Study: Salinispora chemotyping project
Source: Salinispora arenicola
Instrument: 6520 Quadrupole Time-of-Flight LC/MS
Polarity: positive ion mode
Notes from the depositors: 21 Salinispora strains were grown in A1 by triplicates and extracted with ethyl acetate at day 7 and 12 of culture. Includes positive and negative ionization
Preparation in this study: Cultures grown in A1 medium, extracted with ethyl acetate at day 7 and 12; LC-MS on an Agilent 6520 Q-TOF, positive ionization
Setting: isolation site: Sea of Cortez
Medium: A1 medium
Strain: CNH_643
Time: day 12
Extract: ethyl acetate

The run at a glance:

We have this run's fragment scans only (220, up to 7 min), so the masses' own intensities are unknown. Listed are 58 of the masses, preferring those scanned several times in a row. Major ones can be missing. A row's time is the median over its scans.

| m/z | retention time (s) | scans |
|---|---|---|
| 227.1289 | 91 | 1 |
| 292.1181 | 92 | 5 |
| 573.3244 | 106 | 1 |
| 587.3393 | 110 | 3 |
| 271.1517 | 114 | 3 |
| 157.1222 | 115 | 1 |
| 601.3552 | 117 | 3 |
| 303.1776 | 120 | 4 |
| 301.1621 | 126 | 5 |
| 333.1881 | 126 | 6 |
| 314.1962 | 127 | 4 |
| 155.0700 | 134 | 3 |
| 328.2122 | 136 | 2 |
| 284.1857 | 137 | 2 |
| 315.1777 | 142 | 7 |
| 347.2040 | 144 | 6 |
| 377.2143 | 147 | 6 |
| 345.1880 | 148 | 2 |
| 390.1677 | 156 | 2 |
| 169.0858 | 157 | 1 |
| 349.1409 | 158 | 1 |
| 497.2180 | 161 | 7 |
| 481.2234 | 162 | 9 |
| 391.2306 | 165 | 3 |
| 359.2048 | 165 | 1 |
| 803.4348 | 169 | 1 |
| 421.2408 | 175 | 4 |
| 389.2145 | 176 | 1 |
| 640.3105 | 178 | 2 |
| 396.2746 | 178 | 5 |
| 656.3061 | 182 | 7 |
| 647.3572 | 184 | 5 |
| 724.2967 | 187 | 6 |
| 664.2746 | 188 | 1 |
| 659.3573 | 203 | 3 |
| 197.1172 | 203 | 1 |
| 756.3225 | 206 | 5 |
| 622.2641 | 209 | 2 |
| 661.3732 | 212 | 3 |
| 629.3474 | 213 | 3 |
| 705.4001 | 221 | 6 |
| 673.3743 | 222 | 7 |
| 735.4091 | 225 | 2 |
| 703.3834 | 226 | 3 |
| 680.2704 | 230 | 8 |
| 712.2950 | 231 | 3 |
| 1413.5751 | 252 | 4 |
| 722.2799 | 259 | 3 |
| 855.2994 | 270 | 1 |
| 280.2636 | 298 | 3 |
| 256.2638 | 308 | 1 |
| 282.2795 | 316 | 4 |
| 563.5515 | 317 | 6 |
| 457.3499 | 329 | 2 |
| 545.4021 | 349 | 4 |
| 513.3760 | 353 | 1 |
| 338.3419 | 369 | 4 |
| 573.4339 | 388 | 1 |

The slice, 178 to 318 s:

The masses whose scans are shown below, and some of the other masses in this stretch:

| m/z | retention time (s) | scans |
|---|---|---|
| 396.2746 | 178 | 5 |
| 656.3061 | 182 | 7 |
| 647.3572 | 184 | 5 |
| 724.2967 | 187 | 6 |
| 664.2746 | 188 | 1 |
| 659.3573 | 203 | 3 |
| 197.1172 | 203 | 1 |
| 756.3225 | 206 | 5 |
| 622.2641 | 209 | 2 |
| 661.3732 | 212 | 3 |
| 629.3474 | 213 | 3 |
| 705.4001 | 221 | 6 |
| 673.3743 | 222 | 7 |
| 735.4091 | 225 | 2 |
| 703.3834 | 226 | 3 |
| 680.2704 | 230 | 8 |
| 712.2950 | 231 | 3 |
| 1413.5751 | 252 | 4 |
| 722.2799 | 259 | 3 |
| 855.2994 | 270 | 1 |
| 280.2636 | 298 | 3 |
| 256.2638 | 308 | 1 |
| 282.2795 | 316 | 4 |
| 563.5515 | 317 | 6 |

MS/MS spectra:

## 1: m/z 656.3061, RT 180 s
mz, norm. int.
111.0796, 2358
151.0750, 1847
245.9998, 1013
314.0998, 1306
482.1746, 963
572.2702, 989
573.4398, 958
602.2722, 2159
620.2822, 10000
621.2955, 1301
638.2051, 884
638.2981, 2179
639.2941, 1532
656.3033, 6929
Formula C34H40F3N5O5 ([M+H]+), rings plus double bonds: 16. No structure assigned.
Peak assignments:
  111.0796 = C7H11O+
  151.0750 = C9H11O2+
  602.2722 = C34H35F3N5O2+ (3 H2O lost)
  620.2822 = C34H37F3N5O3+ (2 H2O lost)
  621.2955 = C34H38F3N5O3+•
  638.2981 = C34H39F3N5O4+ (H2O lost)
  656.3033 = C34H41F3N5O5+ precursor

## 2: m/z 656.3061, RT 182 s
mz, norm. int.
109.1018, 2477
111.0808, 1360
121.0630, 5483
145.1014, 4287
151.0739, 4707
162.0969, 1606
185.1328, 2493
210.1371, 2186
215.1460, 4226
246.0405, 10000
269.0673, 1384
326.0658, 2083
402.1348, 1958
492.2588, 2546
Small ions: 145.1014 C11H13+, 111.0808 C7H11O+, 109.1018 C8H13+. Formula: undetermined. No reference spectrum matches.

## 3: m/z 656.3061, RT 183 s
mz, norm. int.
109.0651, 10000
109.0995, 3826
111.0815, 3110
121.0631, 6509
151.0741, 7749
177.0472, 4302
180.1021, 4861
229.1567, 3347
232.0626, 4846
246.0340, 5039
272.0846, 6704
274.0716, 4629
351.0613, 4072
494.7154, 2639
Small ions: 111.0815 C7H11O+, 109.0651 C7H9O+. Formula: undetermined. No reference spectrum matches.

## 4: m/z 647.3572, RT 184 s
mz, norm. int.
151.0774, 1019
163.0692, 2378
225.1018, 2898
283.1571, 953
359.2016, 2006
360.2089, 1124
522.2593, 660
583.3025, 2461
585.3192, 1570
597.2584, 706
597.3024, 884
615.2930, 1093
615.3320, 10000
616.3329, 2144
Ion formula probably C40H47N4O4+. This scan alone may not settle the call.
Candidates for C40H46N4O4 [M+H]+, with the chance of each:
  CCC12C=CCN3CCC4(c5ccccc5NC45OC4(CC)CC67CC(C(=O)OC)=C8Nc9ccccc9C8(CCN6C4C5C1)C7O)C32 15%
  CCC12CC34CC(C(=O)OC)=C5Nc6ccccc6C56CCN3C1C1CC3(C(C)O)CCCN5CCC7(c8ccccc8N(C64)C17O2)C53 (in silico) 3%
  not listed 82%
Peak assignments:
  225.1018 = C14H13N2O+
  359.2016 = C25H27O2+
  360.2089 = C23H26N3O+
  522.2593 = C34H36NO4+
  583.3025 = C38H39N4O2+
  585.3192 = C38H41N4O2+ (C2H6O2 lost)
  615.3320 = C39H43N4O3+ (CH4O lost)

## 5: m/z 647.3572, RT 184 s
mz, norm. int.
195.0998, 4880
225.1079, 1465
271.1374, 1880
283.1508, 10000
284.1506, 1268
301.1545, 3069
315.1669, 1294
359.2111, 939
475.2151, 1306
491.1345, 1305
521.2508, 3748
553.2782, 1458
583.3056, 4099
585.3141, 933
Ion formula probably C40H47N4O4+. This scan alone may not settle the call.
Peak assignments:
  283.1508 = C13H21N3O4+•
  284.1506 = C17H20N2O2+•
  301.1545 = C17H21N2O3+
  359.2111 = C24H27N2O+
  475.2151 = C30H27N4O2+
  521.2508 = C32H33N4O3+
  553.2782 = C33H37N4O4+ (C7H10 lost)
  583.3056 = C38H39N4O2+
  585.3141 = C39H41N2O3+ (CH6N2O lost)

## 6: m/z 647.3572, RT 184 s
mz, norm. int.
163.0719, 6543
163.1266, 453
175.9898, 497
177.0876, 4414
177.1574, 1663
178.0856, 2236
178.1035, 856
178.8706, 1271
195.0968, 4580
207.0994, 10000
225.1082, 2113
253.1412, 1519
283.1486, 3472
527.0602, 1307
Ion formula probably C24H47N12O9+.
Candidates for C24H46N12O9 [M+H]+, with the chance of each:
  COCN(COC)c1nc(NCOCNc2nc(N(COC)COC)nc(N(COC)COC)n2)nc(N(COC)COC)n1 33%
  not listed 67%
Peak assignments:
  178.0856 = C10H12NO2+
  195.0968 = C6H15N2O5+
  207.0994 = C8H11N6O+

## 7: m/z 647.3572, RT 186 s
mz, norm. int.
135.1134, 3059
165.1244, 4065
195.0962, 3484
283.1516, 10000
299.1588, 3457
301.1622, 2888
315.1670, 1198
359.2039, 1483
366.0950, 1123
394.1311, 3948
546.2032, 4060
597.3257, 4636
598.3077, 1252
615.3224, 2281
Ion formula probably C40H47N4O4+. This scan alone may not settle the call.

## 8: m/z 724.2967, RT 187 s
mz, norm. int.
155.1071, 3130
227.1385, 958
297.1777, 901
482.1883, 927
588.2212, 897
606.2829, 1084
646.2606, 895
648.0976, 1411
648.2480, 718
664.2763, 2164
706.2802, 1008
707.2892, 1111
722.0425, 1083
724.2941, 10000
Mass differences fit H2O to 706.2802, C2H4O2 to 664.2763. Small ions: 155.1071 C9H15O2+. Formula: undetermined. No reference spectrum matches.

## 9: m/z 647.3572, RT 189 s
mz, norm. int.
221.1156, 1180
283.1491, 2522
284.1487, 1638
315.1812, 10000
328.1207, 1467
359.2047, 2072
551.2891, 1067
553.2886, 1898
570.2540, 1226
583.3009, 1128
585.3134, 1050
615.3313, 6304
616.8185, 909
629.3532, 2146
Ion formula probably C40H47N4O4+. This scan alone may not settle the call.
Candidates for C40H46N4O4 [M+H]+, with the chance of each:
  CCC12C=CCN3CCC4(c5ccccc5NC45OC4(CC)CC67CC(C(=O)OC)=C8Nc9ccccc9C8(CCN6C4C5C1)C7O)C32 12%
  not listed 88%
Peak assignments:
  283.1491 = C22H19+
  284.1487 = C12H20N4O4+•
  315.1812 = C17H23N4O2+
  328.1207 = C21H16N2O2+•
  359.2047 = C19H27N4O3+
  551.2891 = C35H39N2O4+ (C5H8N2 lost)
  553.2886 = C34H39N3O4+•
  585.3134 = C39H41N2O3+ (CH6N2O lost)
  615.3313 = C39H43N4O3+ (CH4O lost)

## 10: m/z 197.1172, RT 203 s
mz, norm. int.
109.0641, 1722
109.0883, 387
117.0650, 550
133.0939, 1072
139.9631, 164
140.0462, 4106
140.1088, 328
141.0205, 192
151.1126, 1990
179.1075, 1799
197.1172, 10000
The ion is C11H17O3+.
Peak assignments:
  109.0641 = C7H9O+ (C4H8O2 lost)
  140.0462 = C7H8O3+•
  151.1126 = C10H15O+ (CH2O2 lost)
  179.1075 = C11H15O2+ (H2O lost)
  197.1172 = C11H17O3+ precursor

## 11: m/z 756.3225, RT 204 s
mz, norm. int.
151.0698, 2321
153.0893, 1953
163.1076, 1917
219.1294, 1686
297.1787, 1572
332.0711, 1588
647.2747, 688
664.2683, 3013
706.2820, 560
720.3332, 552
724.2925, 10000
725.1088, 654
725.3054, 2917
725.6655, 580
Ion formula probably C39H50NO14+.
Candidates for C39H49NO14 [M+H]+, with the chance of each:
  Rifamycin b, COC1C=COC2(C)Oc3c(C)c(O)c4c(O)c(cc(OCC(=O)O)c4c3C2=O)N=C(O)C(C)=CC=CC(C)C(O)C(C)C(O)C(C)C(OC(C)=O)C1C 47%
  Rifamycin L, COC1C=COC2(C)Oc3c(C)c(O)c4c(O)c(cc(OC(=O)CO)c4c3C2=O)NC(=O)C(C)=CC=CC(C)C(O)C(C)C(O)C(C)C(OC(C)=O)C1C 7%
  not listed 46%
Peak assignments:
  664.2683 = C33H44O14+•
  706.2820 = C38H44NO12+
  724.2925 = C38H46NO13+ (CH4O lost)
  725.3054 = C38H47NO13+•

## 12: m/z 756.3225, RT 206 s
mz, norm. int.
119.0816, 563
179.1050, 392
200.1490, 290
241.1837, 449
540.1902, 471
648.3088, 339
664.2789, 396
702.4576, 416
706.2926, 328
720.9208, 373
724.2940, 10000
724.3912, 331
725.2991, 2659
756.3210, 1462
Ion formula probably C39H50NO14+.
Candidates for C39H49NO14 [M+H]+, with the chance of each:
  Rifamycin b, COC1C=COC2(C)Oc3c(C)c(O)c4c(O)c(cc(OCC(=O)O)c4c3C2=O)N=C(O)C(C)=CC=CC(C)C(O)C(C)C(O)C(C)C(OC(C)=O)C1C 47%
  Rifamycin L, COC1C=COC2(C)Oc3c(C)c(O)c4c(O)c(cc(OC(=O)CO)c4c3C2=O)NC(=O)C(C)=CC=CC(C)C(O)C(C)C(O)C(C)C(OC(C)=O)C1C 7%
  not listed 46%
Peak assignments:
  724.2940 = C38H46NO13+ (CH4O lost)
  756.3210 = C39H50NO14+ precursor

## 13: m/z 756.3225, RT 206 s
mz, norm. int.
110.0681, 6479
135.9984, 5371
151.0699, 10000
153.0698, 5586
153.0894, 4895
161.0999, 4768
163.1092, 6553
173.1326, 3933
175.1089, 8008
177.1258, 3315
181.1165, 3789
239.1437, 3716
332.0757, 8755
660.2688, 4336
Small ions: 173.1326 C13H17+. Formula: undetermined. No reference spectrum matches.

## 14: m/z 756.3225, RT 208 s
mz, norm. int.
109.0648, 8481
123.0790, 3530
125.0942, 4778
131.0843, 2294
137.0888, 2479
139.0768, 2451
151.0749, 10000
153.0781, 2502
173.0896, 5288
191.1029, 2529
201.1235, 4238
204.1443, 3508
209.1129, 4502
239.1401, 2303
Formula: undetermined. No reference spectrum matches.

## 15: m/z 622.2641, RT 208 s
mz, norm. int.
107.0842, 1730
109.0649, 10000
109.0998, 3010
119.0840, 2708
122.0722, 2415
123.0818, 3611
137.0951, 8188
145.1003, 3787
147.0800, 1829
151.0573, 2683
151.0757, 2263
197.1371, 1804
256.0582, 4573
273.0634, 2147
Formula: undetermined. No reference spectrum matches.

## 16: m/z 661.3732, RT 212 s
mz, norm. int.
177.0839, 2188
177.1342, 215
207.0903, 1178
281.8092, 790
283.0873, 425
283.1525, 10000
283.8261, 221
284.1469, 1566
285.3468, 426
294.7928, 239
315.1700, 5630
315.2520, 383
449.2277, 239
Ion formula probably C40H53O8+. This scan alone may not settle the call.
Peak assignments:
  283.1525 = C15H23O5+

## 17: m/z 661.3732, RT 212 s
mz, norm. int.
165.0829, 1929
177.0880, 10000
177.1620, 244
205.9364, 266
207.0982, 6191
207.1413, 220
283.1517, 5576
Ion formula probably C40H53O8+. This scan alone may not settle the call. Some main peaks are unassigned, so the spectrum may be mixed.

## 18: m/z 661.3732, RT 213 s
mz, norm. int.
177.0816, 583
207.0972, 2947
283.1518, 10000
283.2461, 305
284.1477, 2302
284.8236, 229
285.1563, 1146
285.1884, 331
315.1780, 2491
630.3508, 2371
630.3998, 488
Ion formula probably C40H53O8+.
Peak assignments:
  283.1518 = C15H23O5+
  315.1780 = C16H27O6+
  630.3508 = C39H50O7+•

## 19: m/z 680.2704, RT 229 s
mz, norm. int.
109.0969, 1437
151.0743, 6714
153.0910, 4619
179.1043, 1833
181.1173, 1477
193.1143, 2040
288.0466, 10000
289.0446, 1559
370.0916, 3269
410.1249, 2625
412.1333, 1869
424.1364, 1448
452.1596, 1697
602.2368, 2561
Formula: undetermined. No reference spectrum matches.

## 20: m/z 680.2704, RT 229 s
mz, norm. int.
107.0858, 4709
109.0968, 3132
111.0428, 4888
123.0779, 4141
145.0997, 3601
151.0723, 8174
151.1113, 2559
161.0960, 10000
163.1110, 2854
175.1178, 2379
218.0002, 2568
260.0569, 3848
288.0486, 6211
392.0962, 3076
Ion formula probably C35H37F3N5O6+.
Candidates for C35H36F3N5O6 [M+H]+, with the chance of each:
  COc1ccc(CNC(=O)CN2CCc3c(-c4cccc(OC(F)(F)F)c4)ccc(CNC(=O)C4CC4c4nc(C)no4)c3C2)c(OC)c1 38%
  not listed 62%
Peak assignments:
  123.0779 = C6H9N3+•
  145.0997 = C11H13+
  151.1113 = C10H15O+
  163.1110 = C11H15O+
  175.1178 = C6H15N4O2+

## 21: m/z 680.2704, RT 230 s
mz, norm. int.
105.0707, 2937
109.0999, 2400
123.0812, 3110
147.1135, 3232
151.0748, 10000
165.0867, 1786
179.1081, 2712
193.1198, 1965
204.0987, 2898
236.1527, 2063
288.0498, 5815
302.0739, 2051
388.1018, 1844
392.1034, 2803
Small ions: 123.0812 C8H11O+, 105.0707 C8H9+. Formula: undetermined. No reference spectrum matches.

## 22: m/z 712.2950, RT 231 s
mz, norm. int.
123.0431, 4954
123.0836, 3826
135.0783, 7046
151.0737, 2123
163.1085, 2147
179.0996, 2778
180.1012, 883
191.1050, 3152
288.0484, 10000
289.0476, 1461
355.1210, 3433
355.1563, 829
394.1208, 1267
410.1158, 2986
Ion formula probably C37H46NO13+.
Candidates for C37H45NO13 [M+H]+, with the chance of each:
  3-hydroxyrifamycin S, COC1C=COC2(C)Oc3c(C)c(O)c4c(c3C2=O)C(=O)C(=O)C(=C4O)NC(=O)C(C)=CC=CC(C)C(O)C(C)C(O)C(C)C(OC(C)=O)C1C 35%
  not listed 65%
Peak assignments:
  123.0431 = C7H7O2+
  191.1050 = C12H15O2+
  288.0484 = C14H10NO6+
  355.1210 = C13H23O11+

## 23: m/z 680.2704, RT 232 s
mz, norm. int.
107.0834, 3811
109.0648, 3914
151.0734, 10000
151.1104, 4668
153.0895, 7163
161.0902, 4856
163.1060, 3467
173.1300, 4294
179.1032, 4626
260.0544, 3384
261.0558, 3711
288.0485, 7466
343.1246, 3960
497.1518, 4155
Formula: undetermined. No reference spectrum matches.

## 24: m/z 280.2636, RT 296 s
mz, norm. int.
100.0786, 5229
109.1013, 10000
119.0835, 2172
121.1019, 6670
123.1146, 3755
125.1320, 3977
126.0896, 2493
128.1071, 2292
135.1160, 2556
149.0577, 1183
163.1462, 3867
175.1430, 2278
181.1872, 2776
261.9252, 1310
Ion C18H34NO+, likely [M+H]+ of C18H33NO; structure open.
Peak assignments:
  109.1013 = C8H13+
  121.1019 = C9H13+
  125.1320 = C9H17+
  128.1071 = C7H14NO+
  135.1160 = C10H15+

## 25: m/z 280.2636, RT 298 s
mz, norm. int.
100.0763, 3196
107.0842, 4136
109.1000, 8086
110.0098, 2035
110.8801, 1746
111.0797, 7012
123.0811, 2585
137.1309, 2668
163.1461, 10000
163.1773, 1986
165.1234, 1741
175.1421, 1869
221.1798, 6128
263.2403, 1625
The ion is C18H34NO+. Some main peaks are unassigned, so the spectrum may be mixed.

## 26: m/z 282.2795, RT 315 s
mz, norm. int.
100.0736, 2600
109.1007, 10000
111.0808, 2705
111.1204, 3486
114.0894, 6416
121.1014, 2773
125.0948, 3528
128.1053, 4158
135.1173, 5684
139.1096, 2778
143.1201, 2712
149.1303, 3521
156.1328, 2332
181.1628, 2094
The ion is C18H36NO+. May be an in-source fragment. Some main peaks are unassigned, so the spectrum may be mixed.

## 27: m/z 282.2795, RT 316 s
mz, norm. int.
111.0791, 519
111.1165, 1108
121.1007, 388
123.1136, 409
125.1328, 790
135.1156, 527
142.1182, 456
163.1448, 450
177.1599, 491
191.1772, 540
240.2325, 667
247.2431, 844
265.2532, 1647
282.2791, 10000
The ion is C18H36NO+. May be an in-source fragment.
Peak assignments:
  111.0791 = C7H11O+
  111.1165 = C8H15+
  121.1007 = C9H13+
  125.1328 = C9H17+
  135.1156 = C10H15+
  240.2325 = C15H30NO+ (C3H6 lost)
  247.2431 = C18H31+ (H2O + NH3 lost)
  265.2532 = C18H33O+ (NH3 lost)
  282.2791 = C18H36NO+ precursor

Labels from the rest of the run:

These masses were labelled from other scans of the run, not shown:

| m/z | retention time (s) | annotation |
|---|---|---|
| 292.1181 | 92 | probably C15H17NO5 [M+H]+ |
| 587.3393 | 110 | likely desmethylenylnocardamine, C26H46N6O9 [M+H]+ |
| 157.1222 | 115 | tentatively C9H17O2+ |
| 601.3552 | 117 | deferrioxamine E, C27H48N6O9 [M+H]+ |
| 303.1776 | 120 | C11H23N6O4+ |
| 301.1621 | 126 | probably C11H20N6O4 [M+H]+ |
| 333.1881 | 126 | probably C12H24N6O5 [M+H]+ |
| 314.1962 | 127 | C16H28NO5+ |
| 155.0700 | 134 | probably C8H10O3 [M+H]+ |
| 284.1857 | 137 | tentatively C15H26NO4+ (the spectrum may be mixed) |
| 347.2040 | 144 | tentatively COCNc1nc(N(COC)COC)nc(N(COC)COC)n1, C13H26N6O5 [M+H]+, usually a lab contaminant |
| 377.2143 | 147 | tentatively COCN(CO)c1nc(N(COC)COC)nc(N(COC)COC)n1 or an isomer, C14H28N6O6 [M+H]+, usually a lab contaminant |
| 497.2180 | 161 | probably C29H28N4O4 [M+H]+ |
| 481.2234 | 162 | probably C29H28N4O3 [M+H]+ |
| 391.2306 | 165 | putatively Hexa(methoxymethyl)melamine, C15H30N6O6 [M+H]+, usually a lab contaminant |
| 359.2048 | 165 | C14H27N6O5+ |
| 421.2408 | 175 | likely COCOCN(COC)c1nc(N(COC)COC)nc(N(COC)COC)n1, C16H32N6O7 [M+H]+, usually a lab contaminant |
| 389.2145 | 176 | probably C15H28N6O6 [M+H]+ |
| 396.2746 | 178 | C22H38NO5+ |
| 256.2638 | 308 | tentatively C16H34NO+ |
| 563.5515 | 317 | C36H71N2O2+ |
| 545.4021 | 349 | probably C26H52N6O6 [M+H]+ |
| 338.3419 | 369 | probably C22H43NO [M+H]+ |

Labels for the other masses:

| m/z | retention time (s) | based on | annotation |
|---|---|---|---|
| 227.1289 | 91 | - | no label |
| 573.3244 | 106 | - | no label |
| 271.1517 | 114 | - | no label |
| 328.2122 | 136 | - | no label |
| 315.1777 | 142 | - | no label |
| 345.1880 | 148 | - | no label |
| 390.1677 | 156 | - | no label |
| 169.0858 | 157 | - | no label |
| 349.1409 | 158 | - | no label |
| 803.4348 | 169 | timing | probably [2M+Na]+ of the molecule that gives 391.2306 (putatively Hexa(methoxymethyl)melamine), usually a lab contaminant |
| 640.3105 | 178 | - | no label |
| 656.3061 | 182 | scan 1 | probably C34H40F3N5O5 [M+H]+ |
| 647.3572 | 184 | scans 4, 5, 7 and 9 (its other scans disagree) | tentatively C40H47N4O4+ |
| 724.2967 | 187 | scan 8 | no label |
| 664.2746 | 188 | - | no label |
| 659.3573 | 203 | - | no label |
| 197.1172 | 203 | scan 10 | C11H17O3+ |
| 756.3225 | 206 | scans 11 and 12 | tentatively C39H50NO14+ |
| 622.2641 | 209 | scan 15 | no label |
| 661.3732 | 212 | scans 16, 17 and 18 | tentatively C40H53O8+ |
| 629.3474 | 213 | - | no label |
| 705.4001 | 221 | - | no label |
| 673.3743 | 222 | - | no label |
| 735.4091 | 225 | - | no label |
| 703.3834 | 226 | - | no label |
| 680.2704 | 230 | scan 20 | tentatively C35H37F3N5O6+ |
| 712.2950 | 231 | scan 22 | tentatively C37H46NO13+ |
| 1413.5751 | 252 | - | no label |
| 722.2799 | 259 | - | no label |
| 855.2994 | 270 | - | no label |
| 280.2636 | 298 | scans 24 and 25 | probably C18H33NO [M+H]+ |
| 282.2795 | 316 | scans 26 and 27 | probably C18H36NO+ (the spectrum may be mixed) |
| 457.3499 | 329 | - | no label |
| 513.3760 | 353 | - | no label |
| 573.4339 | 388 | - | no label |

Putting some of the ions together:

- At 165 s, 2 masses probably come from one molecule, putatively Hexa(methoxymethyl)melamine (C15H30N6O6), usually a lab contaminant: 391.2306 [M+H]+ and 803.4348 [2M+Na]+.